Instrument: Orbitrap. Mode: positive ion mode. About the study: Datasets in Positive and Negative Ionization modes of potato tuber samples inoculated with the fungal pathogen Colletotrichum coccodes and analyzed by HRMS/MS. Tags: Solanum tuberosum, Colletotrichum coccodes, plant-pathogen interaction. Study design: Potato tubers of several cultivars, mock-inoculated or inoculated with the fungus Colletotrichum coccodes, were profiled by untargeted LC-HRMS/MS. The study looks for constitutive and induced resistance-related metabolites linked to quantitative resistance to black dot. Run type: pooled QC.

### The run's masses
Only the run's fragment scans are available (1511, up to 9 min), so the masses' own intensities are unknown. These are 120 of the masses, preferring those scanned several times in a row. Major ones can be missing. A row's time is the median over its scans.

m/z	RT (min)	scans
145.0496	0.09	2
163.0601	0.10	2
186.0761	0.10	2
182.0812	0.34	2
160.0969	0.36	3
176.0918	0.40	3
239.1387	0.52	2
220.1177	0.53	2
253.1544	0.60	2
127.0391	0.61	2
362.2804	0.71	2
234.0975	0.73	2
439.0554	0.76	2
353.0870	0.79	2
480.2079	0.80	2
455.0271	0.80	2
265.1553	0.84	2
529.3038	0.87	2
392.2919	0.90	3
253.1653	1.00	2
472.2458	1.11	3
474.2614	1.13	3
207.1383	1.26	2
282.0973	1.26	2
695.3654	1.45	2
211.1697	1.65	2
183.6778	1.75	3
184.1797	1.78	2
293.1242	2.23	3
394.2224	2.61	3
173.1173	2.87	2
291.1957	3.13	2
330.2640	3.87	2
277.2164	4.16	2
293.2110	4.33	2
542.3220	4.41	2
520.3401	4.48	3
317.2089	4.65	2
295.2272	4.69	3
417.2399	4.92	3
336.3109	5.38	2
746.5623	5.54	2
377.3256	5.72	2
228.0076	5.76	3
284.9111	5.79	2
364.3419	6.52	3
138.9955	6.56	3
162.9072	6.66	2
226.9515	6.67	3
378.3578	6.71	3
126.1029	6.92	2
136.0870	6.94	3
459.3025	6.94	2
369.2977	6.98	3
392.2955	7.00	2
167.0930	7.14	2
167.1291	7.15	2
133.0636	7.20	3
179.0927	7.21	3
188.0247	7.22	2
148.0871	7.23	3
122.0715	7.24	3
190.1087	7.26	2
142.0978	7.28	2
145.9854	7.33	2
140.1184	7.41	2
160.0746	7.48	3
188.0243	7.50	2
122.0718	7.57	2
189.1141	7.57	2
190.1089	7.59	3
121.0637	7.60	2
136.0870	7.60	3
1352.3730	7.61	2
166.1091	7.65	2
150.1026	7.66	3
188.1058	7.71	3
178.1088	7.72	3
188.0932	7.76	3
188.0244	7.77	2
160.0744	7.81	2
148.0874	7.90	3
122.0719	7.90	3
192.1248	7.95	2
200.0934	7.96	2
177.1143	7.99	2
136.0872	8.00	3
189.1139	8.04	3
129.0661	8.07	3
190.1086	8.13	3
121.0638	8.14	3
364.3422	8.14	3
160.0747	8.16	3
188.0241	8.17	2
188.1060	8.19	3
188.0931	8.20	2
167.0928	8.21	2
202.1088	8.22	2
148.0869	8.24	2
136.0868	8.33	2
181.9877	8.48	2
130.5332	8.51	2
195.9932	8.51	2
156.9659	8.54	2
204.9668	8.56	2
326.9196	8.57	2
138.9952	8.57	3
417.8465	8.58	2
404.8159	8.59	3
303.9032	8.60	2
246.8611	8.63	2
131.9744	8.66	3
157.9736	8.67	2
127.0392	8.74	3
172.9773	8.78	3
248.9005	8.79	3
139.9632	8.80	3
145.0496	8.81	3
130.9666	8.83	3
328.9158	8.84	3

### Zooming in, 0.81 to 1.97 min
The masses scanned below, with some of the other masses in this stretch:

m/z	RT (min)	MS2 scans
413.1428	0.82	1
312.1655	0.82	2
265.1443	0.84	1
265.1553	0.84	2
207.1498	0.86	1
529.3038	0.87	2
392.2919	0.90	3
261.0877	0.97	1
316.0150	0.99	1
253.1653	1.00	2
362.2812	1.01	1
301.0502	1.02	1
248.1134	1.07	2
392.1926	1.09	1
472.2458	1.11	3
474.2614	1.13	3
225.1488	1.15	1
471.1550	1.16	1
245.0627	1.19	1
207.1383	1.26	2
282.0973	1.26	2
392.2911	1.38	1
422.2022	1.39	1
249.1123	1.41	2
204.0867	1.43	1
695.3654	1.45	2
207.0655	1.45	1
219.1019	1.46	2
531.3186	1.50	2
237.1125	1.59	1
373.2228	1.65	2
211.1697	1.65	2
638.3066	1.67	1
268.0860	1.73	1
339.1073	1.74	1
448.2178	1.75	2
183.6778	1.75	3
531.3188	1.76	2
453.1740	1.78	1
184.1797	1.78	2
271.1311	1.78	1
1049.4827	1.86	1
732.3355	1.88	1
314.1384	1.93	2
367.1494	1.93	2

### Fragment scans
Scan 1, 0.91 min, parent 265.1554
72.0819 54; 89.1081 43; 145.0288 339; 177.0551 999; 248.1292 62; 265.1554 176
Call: [M+H]+, C14H20N2O3, O(C)c1cc(C=CC(=O)NCCCCN)ccc1O, Feruloylputrescine [level 2]. (Phenylpropanoids and polyketides > Cinnamic acids and derivatives).
Peak formulas, by exact mass:
  265.1554 C14H21N2O3+ precursor
  248.1292 C14H18NO3+ loss of NH3
  177.0551 C10H9O3+ feruloyl acylium
  145.0288 C9H5O2+
  89.1081 C4H13N2+ (piece *NCCCCN)
  72.0819 C4H10N+ (piece *CCCCN)

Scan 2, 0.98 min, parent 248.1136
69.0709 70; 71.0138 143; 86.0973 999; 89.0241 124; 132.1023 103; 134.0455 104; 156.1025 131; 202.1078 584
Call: Level 3: related to the [M+H]+ ion of 2-(3-carboxypropanoylamino)-3-methylpentanoic acid, CCC(C)C(NC(=O)CCC(=O)O)C(=O)O, with +O (+15.9949 Da). 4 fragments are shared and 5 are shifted. So [M+H]+ of C10H17NO6. The link is tentative.
Peak formulas, by exact mass:
  202.1078 C9H16NO4+ loss of CH2O2
  134.0455 C4H8NO4+
  132.1023 C6H14NO2+
  89.0241 C3H5O3+
  86.0973 C5H12N+
  71.0138 C3H3O2+
  69.0709 C5H9+

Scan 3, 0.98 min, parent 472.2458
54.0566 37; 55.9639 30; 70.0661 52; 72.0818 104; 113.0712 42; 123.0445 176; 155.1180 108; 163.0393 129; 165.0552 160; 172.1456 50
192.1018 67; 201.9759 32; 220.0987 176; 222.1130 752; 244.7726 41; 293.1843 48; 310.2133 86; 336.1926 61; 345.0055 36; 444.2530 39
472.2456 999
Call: Ion C25H34N3O6+, likely [M+H]+ of C25H33N3O6; structure open.
Ranked candidates for C25H33N3O6 [M+H]+:
  O=C(C=Cc1ccc(O)c(O)c1)NCCCNCCCCNC(=O)CCc1ccc(O)c(O)c1 (0.49)
  NCCCNCCCCN(C(=O)C=Cc1ccc(O)c(O)c1)C(=O)CCc1ccc(O)c(O)c1 (0.05)
  O=C1CCc2cc(O)c(O)cc2C(c2ccc(O)c(O)c2)CC(=O)NCCCCNCCCN1 (0.04)
  other (0.42)
Peak formulas, by exact mass:
  472.2456 C25H34N3O6+ precursor
  444.2530 C24H34N3O5+ loss of CO
  336.1926 C17H26N3O4+
  310.2133 C16H28N3O3+
  222.1130 C12H16NO3+
  220.0987 C12H14NO3+
  192.1018 C11H14NO2+
  172.1456 C8H18N3O+
  165.0552 C9H9O3+
  163.0393 C9H7O3+
  155.1180 C8H15N2O+
  123.0445 C7H7O2+
  113.0712 C5H9N2O+
  72.0818 C4H10N+
  70.0661 C4H8N+

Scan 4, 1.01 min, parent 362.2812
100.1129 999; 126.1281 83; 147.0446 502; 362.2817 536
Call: Ion C21H36N3O2+, likely [M+H]+ of C21H35N3O2; structure open. Likely class: Cinnamic acids and derivatives.
Ranked candidates for C21H35N3O2 [M+H]+:
  CN(C)CCCCN(CCCCN(C)C)C(=O)C=Cc1ccc(O)cc1 (in silico) (0.23)
  other (0.77)
Peak formulas, by exact mass:
  362.2817 C21H36N3O2+ precursor
  147.0446 C9H7O2+
  126.1281 C8H16N+
  100.1129 C6H14N+

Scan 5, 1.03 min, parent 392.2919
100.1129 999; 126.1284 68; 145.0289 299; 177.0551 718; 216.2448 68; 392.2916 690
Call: Ion C22H38N3O3+, likely [M+H]+ of C22H37N3O3; structure open.
Ranked candidates for C22H37N3O3 [M+H]+:
  COc1cc(C=CC(=O)N(CCCCN(C)C)CCCCN(C)C)ccc1O (in silico) (0.21)
  other (0.79)
Peak formulas, by exact mass:
  392.2916 C22H38N3O3+ precursor
  216.2448 C12H30N3+
  177.0551 C10H9O3+
  145.0289 C9H5O2+
  126.1284 C8H16N+
  100.1129 C6H14N+

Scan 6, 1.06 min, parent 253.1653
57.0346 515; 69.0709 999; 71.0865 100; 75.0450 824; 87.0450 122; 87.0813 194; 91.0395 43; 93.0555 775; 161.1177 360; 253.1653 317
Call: Ion C11H25O6+, likely [M+H]+ of C11H24O6; structure open. Likely class: Glycerolipids.
Ranked candidates for C11H24O6 [M+H]+:
  CC(C)(COCC(O)CO)COCC(O)CO (0.18)
  3-[5-(2,3-dihydroxypropoxy)pentoxy]propane-1,2-diol, OCC(O)COCCCCCOCC(O)CO (0.13)
  3-[2-(2,3-dihydroxypropoxymethyl)butoxy]propane-1,2-diol, CCC(COCC(O)CO)COCC(O)CO (0.07)
  other (0.62)
Peak formulas, by exact mass:
  253.1653 C11H25O6+ precursor
  161.1177 C8H17O3+ loss of C3H8O3
  93.0555 C3H9O3+
  91.0395 C3H7O3+
  87.0813 C5H11O+
  87.0450 C4H7O2+
  75.0450 C3H7O2+
  71.0865 C5H11+
  69.0709 C5H9+
  57.0346 C3H5O+

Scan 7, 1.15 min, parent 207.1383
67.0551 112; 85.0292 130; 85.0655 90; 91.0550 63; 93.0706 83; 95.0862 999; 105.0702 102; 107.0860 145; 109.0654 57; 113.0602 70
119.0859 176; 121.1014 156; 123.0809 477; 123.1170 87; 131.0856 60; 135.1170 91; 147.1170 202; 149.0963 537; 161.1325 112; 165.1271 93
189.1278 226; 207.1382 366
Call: The ion is C13H19O2+.
Peak formulas, by exact mass:
  207.1382 C13H19O2+ precursor
  189.1278 C13H17O+ loss of H2O
  165.1271 C11H17O+ loss of C2H2O
  161.1325 C12H17+ loss of CH2O2
  149.0963 C10H13O+ loss of C3H6O
  147.1170 C11H15+ loss of C2H4O2
  135.1170 C10H15+ loss of C3H4O2
  131.0856 C10H11+ loss of C3H8O2
  123.1170 C9H15+ loss of C4H4O2
  123.0809 C8H11O+ loss of C5H8O
  121.1014 C9H13+ loss of C4H6O2
  119.0859 C9H11+ loss of C4H8O2
  113.0602 C6H9O2+ loss of C7H10
  109.0654 C7H9O+ loss of C6H10O
  107.0860 C8H11+
  105.0702 C8H9+
  95.0862 C7H11+
  93.0706 C7H9+
  91.0550 C7H7+
  85.0655 C5H9O+
  85.0292 C4H5O2+
  67.0551 C5H7+

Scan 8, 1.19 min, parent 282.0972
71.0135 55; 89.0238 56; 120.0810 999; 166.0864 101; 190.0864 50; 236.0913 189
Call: Ion C13H16NO6+, likely [M+H]+ of C13H15NO6; structure open. Likely class: Carboxylic acids and derivatives.
Ranked candidates for C13H15NO6 [M+H]+:
  O=C(CC(O)C(=O)O)NC(Cc1ccccc1)C(=O)O (in silico) (0.18)
  O=C(O)CC(O)C(=O)NC(Cc1ccccc1)C(=O)O (in silico) (0.05)
  other (0.77)
Peak formulas, by exact mass:
  236.0913 C12H14NO4+ loss of CH2O2
  190.0864 C11H12NO2+ loss of C2H4O4
  166.0864 C9H12NO2+
  120.0810 C8H10N+
  89.0238 C3H5O3+
  71.0135 C3H3O2+

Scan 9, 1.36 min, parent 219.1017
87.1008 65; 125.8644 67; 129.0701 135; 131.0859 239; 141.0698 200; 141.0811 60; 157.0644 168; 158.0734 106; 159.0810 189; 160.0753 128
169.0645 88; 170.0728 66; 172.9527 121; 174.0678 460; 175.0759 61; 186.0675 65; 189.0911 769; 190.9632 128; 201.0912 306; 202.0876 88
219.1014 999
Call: The ion is C13H15O3+.
Peak formulas, by exact mass:
  219.1014 C13H15O3+ precursor
  201.0912 C13H13O2+ loss of H2O
  189.0911 C12H13O2+ loss of CH2O
  175.0759 C11H11O2+ loss of C2H4O
  174.0678 C11H10O2+•
  169.0645 C12H9O+
  159.0810 C11H11O+ loss of C2H4O2
  158.0734 C11H10O+•
  157.0644 C11H9O+ loss of C2H6O2
  141.0698 C11H9+ loss of C2H6O3
  131.0859 C10H11+ loss of C3H4O3
  129.0701 C10H9+ loss of C3H6O3

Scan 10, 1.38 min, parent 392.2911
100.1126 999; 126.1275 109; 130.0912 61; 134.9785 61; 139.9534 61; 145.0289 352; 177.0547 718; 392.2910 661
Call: Ion C22H38N3O3+, likely [M+H]+ of C22H37N3O3; structure open.
Ranked candidates for C22H37N3O3 [M+H]+:
  COc1cc(C=CC(=O)N(CCCCN(C)C)CCCCN(C)C)ccc1O (in silico) (0.21)
  other (0.79)
Peak formulas, by exact mass:
  392.2910 C22H38N3O3+ precursor
  177.0547 C10H9O3+
  145.0289 C9H5O2+
  126.1275 C8H16N+
  100.1126 C6H14N+

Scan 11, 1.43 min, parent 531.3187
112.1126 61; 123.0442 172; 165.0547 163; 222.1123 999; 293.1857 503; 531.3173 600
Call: The ion is C28H43N4O6+. Likely class: Phenols.
Peak formulas, by exact mass:
  531.3173 C28H43N4O6+ precursor
  293.1857 C16H25N2O3+
  222.1123 C12H16NO3+
  165.0547 C9H9O3+
  123.0442 C7H7O2+
  112.1126 C7H14N+

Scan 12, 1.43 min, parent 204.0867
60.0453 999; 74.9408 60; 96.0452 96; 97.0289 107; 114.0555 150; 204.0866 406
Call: The ion is C8H14NO5+.
Ranked candidates for C8H13NO5 [M+H]+:
  CC1=NC2OC(CO)C(O)C(O)C2O1 (0.11)
  CC(=O)NC1COC(CO)=C(O)C1O (0.07)
  CC(=O)OC1C2COC(O2)C(N)C1O (0.07)
  other (0.75)
Peak formulas, by exact mass:
  204.0866 C8H14NO5+ precursor
  114.0555 C5H8NO2+ loss of C3H6O3
  97.0289 C5H5O2+
  96.0452 C5H6NO+
  60.0453 C2H6NO+

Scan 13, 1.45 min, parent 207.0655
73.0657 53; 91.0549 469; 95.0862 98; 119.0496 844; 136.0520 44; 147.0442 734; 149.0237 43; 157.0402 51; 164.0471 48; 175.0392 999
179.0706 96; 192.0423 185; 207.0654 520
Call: C11H12O5, seen as [M+H-H2O]+. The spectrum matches Sinapic acid, COc1cc(C=CC(=O)O)cc(OC)c1O (MSI level 2). (Phenylpropanoids and polyketides > Cinnamic acids and derivatives).
Peak formulas, by exact mass:
  207.0654 C11H11O4+ precursor
  192.0423 C10H8O4+•
  179.0706 C10H11O3+ loss of CO
  175.0392 C10H7O3+ loss of CH4O
  149.0237 C8H5O3+ loss of C3H6O
  147.0442 C9H7O2+ coumaroyl acylium
  119.0496 C8H7O+ loss of C3H4O3
  91.0549 C7H7+ benzyl/tropylium

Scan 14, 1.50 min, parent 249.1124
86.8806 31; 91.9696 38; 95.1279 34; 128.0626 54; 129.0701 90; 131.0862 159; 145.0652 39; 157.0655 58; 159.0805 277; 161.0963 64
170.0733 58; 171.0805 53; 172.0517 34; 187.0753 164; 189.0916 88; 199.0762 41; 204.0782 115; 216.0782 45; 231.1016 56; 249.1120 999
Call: The ion is C14H17O4+.
Peak formulas, by exact mass:
  249.1120 C14H17O4+ precursor
  231.1016 C14H15O3+ loss of H2O
  216.0782 C13H12O3+•
  204.0782 C12H12O3+•
  199.0762 C13H11O2+
  189.0916 C12H13O2+ loss of C2H4O2
  187.0753 C12H11O2+ loss of C2H6O2
  172.0517 C11H8O2+•
  171.0805 C12H11O+ loss of C2H6O3
  170.0733 C12H10O+•
  161.0963 C11H13O+ loss of C3H4O3
  159.0805 C11H11O+ loss of C3H6O3
  157.0655 C11H9O+ loss of C3H8O3
  145.0652 C10H9O+
  131.0862 C10H11+
  129.0701 C10H9+
  128.0626 C10H8+•

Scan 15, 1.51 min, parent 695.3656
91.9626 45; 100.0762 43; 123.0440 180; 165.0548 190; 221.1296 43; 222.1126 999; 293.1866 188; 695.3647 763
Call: Ion C37H51N4O9+, likely [M+H]+ of C37H50N4O9; structure open. Likely class: Phenols.
Ranked candidates for C37H50N4O9 [M+H]+:
  NCCCN(CCCCN(CCCNC(=O)CCc1ccc(O)c(O)c1)C(=O)CCc1ccc(O)c(O)c1)C(=O)CCc1ccc(O)c(O)c1 (0.20)
  O=C(CCc1ccc(O)c(O)c1)NCCCNCCCCN(CCCNC(=O)CCc1ccc(O)c(O)c1)C(=O)CCc1ccc(O)c(O)c1 (in silico) (0.15)
  other (0.65)
Peak formulas, by exact mass:
  695.3647 C37H51N4O9+ precursor
  293.1866 C16H25N2O3+
  222.1126 C12H16NO3+
  221.1296 C12H17N2O2+
  165.0548 C9H9O3+
  123.0440 C7H7O2+
  100.0762 C5H10NO+

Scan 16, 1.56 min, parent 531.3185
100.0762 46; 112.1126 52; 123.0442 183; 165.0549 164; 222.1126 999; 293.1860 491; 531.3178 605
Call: Level 2: Kukoamine A | C28H42N4O6 | [M+H]+ | O=C(CCc1ccc(O)c(O)c1)NCCCNCCCCNCCCNC(=O)CCc1ccc(O)c(O)c1 Could also be Kukoamine B (NCCCN(CCCCNCCCNC(=O)CCc1ccc(O)c(O)c1)C(=O)CCc1ccc(O)c(O)c1). Compound class: Phenols.
Peak formulas, by exact mass:
  531.3178 C28H43N4O6+ precursor
  293.1860 C16H25N2O3+
  222.1126 C12H16NO3+
  165.0549 C9H9O3+
  123.0442 C7H7O2+
  112.1126 C7H14N+
  100.0762 C5H10NO+

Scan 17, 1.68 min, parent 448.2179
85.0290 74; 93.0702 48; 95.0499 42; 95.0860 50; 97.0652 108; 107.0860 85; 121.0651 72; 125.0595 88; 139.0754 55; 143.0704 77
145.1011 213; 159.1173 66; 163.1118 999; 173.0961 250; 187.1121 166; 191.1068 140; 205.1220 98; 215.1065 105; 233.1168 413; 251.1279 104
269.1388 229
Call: Ion C20H34NO10+, likely [M+NH4]+ of C20H30O10; structure open.
Ranked candidates for C20H30O10 [M+NH4]+:
  CC(C=CC(=O)O)=CC=CCC(OC1OC(CO)C(O)C(O)C1O)C(C)CC(=O)O (0.41)
  other (0.59)
Peak formulas, by exact mass:
  269.1388 C14H21O5+
  251.1279 C14H19O4+
  233.1168 C14H17O3+
  215.1065 C14H15O2+
  205.1220 C13H17O2+
  191.1068 C12H15O2+
  187.1121 C13H15O+
  173.0961 C12H13O+
  163.1118 C11H15O+
  159.1173 C12H15+
  145.1011 C11H13+
  143.0704 C7H11O3+
  139.0754 C8H11O2+
  125.0595 C7H9O2+
  121.0651 C8H9O+
  107.0860 C8H11+
  97.0652 C6H9O+
  95.0860 C7H11+
  95.0499 C6H7O+
  93.0702 C7H9+
  85.0290 C4H5O2+

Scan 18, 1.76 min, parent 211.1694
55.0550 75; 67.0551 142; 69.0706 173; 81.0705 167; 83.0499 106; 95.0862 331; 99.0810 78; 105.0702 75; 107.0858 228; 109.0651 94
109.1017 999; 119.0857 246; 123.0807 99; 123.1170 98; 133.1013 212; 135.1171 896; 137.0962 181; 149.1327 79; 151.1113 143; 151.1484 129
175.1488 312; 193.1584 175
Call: The ion is C13H23O2+.
Peak formulas, by exact mass:
  193.1584 C13H21O+ loss of H2O
  175.1488 C13H19+ loss of 2 H2O
  151.1484 C11H19+ loss of C2H4O2
  151.1113 C10H15O+ loss of C3H8O
  149.1327 C11H17+ loss of C2H6O2
  137.0962 C9H13O+ loss of C4H10O
  135.1171 C10H15+ loss of C3H8O2
  133.1013 C10H13+
  123.1170 C9H15+ loss of C4H8O2
  123.0807 C8H11O+ loss of C5H12O
  109.1017 C8H13+
  109.0651 C7H9O+
  107.0858 C8H11+
  105.0702 C8H9+
  99.0810 C6H11O+
  95.0862 C7H11+
  83.0499 C5H7O+
  81.0705 C6H9+
  69.0706 C5H9+
  67.0551 C5H7+
  55.0550 C4H7+

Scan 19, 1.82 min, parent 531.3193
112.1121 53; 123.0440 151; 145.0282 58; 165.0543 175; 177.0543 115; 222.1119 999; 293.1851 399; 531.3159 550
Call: Neutral formula C28H42N4O6 ([M+H]+); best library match Kukoamine A, SMILES O=C(CCc1ccc(O)c(O)c1)NCCCNCCCCNCCCNC(=O)CCc1ccc(O)c(O)c1. Alternative with the same formula: Kukoamine B (NCCCN(CCCCNCCCNC(=O)CCc1ccc(O)c(O)c1)C(=O)CCc1ccc(O)c(O)c1). Class: Phenols.
Peak formulas, by exact mass:
  531.3159 C28H43N4O6+ precursor
  293.1851 C16H25N2O3+
  165.0543 C9H9O3+
  123.0440 C7H7O2+
  112.1121 C7H14N+

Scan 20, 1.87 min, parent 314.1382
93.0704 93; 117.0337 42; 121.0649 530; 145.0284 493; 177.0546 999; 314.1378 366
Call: feruloyltyramine, C18H19NO4, [M+H]+, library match (level 2). SMILES COc1cc(C=CC(=O)NCCc2ccc(O)cc2)ccc1O Isomers are not excluded. Compound class: Phenols.
Peak formulas, by exact mass:
  314.1378 C18H20NO4+ precursor
  177.0546 C10H9O3+ feruloyl acylium
  145.0284 C9H5O2+
  121.0649 C8H9O+ (piece *CCc1ccc(O)cc1)
  117.0337 C8H5O+
  93.0704 C7H9+

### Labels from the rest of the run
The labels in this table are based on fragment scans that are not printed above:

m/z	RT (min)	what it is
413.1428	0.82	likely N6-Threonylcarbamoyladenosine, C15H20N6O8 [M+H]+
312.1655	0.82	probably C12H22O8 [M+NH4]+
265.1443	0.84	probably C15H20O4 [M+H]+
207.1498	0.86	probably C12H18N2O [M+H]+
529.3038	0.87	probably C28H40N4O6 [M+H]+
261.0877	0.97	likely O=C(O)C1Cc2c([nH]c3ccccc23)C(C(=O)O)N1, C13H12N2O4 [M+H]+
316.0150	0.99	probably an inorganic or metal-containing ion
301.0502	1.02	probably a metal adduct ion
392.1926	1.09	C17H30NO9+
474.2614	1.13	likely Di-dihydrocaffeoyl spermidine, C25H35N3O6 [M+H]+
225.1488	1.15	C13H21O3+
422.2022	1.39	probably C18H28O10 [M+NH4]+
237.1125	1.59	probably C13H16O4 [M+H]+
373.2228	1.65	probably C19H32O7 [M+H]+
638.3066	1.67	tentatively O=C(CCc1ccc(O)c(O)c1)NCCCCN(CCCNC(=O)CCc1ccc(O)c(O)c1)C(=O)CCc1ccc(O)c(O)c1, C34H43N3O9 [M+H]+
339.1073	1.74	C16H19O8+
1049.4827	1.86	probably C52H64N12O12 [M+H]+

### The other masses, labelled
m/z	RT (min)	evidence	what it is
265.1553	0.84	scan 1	putatively Feruloylputrescine, C14H20N2O3 [M+H]+
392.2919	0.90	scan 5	probably C22H37N3O3 [M+H]+
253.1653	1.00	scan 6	probably C11H24O6 [M+H]+
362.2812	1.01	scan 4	probably C21H35N3O2 [M+H]+
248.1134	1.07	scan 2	probably C10H17NO6 [M+H]+
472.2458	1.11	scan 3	probably C25H33N3O6 [M+H]+
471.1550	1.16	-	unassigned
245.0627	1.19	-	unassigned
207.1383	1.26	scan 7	C13H19O2+
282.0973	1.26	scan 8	probably C13H15NO6 [M+H]+
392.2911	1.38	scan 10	probably C22H37N3O3 [M+H]+
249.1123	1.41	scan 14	C14H17O4+
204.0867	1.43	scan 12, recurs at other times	C8H14NO5+ (perhaps background, or a peak's tail)
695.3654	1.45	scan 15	probably C37H50N4O9 [M+H]+
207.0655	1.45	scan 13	putatively Sinapic acid, C11H12O5 [M+H-H2O]+
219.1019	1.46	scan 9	C13H15O3+
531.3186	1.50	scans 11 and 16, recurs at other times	putatively Kukoamine A or an isomer, C28H42N4O6 [M+H]+ (perhaps background, or a peak's tail)
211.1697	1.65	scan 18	C13H23O2+
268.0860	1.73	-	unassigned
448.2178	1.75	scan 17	probably C20H30O10 [M+NH4]+
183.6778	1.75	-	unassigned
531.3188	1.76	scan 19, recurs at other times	putatively Kukoamine A or an isomer, C28H42N4O6 [M+H]+ (perhaps background, or a peak's tail)
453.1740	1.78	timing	probably [M+Na]+ of the molecule that gives 448.2178 (C20H30O10)
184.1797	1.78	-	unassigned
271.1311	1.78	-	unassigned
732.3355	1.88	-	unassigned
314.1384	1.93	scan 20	putatively feruloyltyramine, C18H19NO4 [M+H]+
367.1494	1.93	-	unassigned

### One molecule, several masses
- At 1.75 min, 2 masses probably come from one molecule, C20H30O10: 448.2178 [M+NH4]+ and 453.1740 [M+Na]+.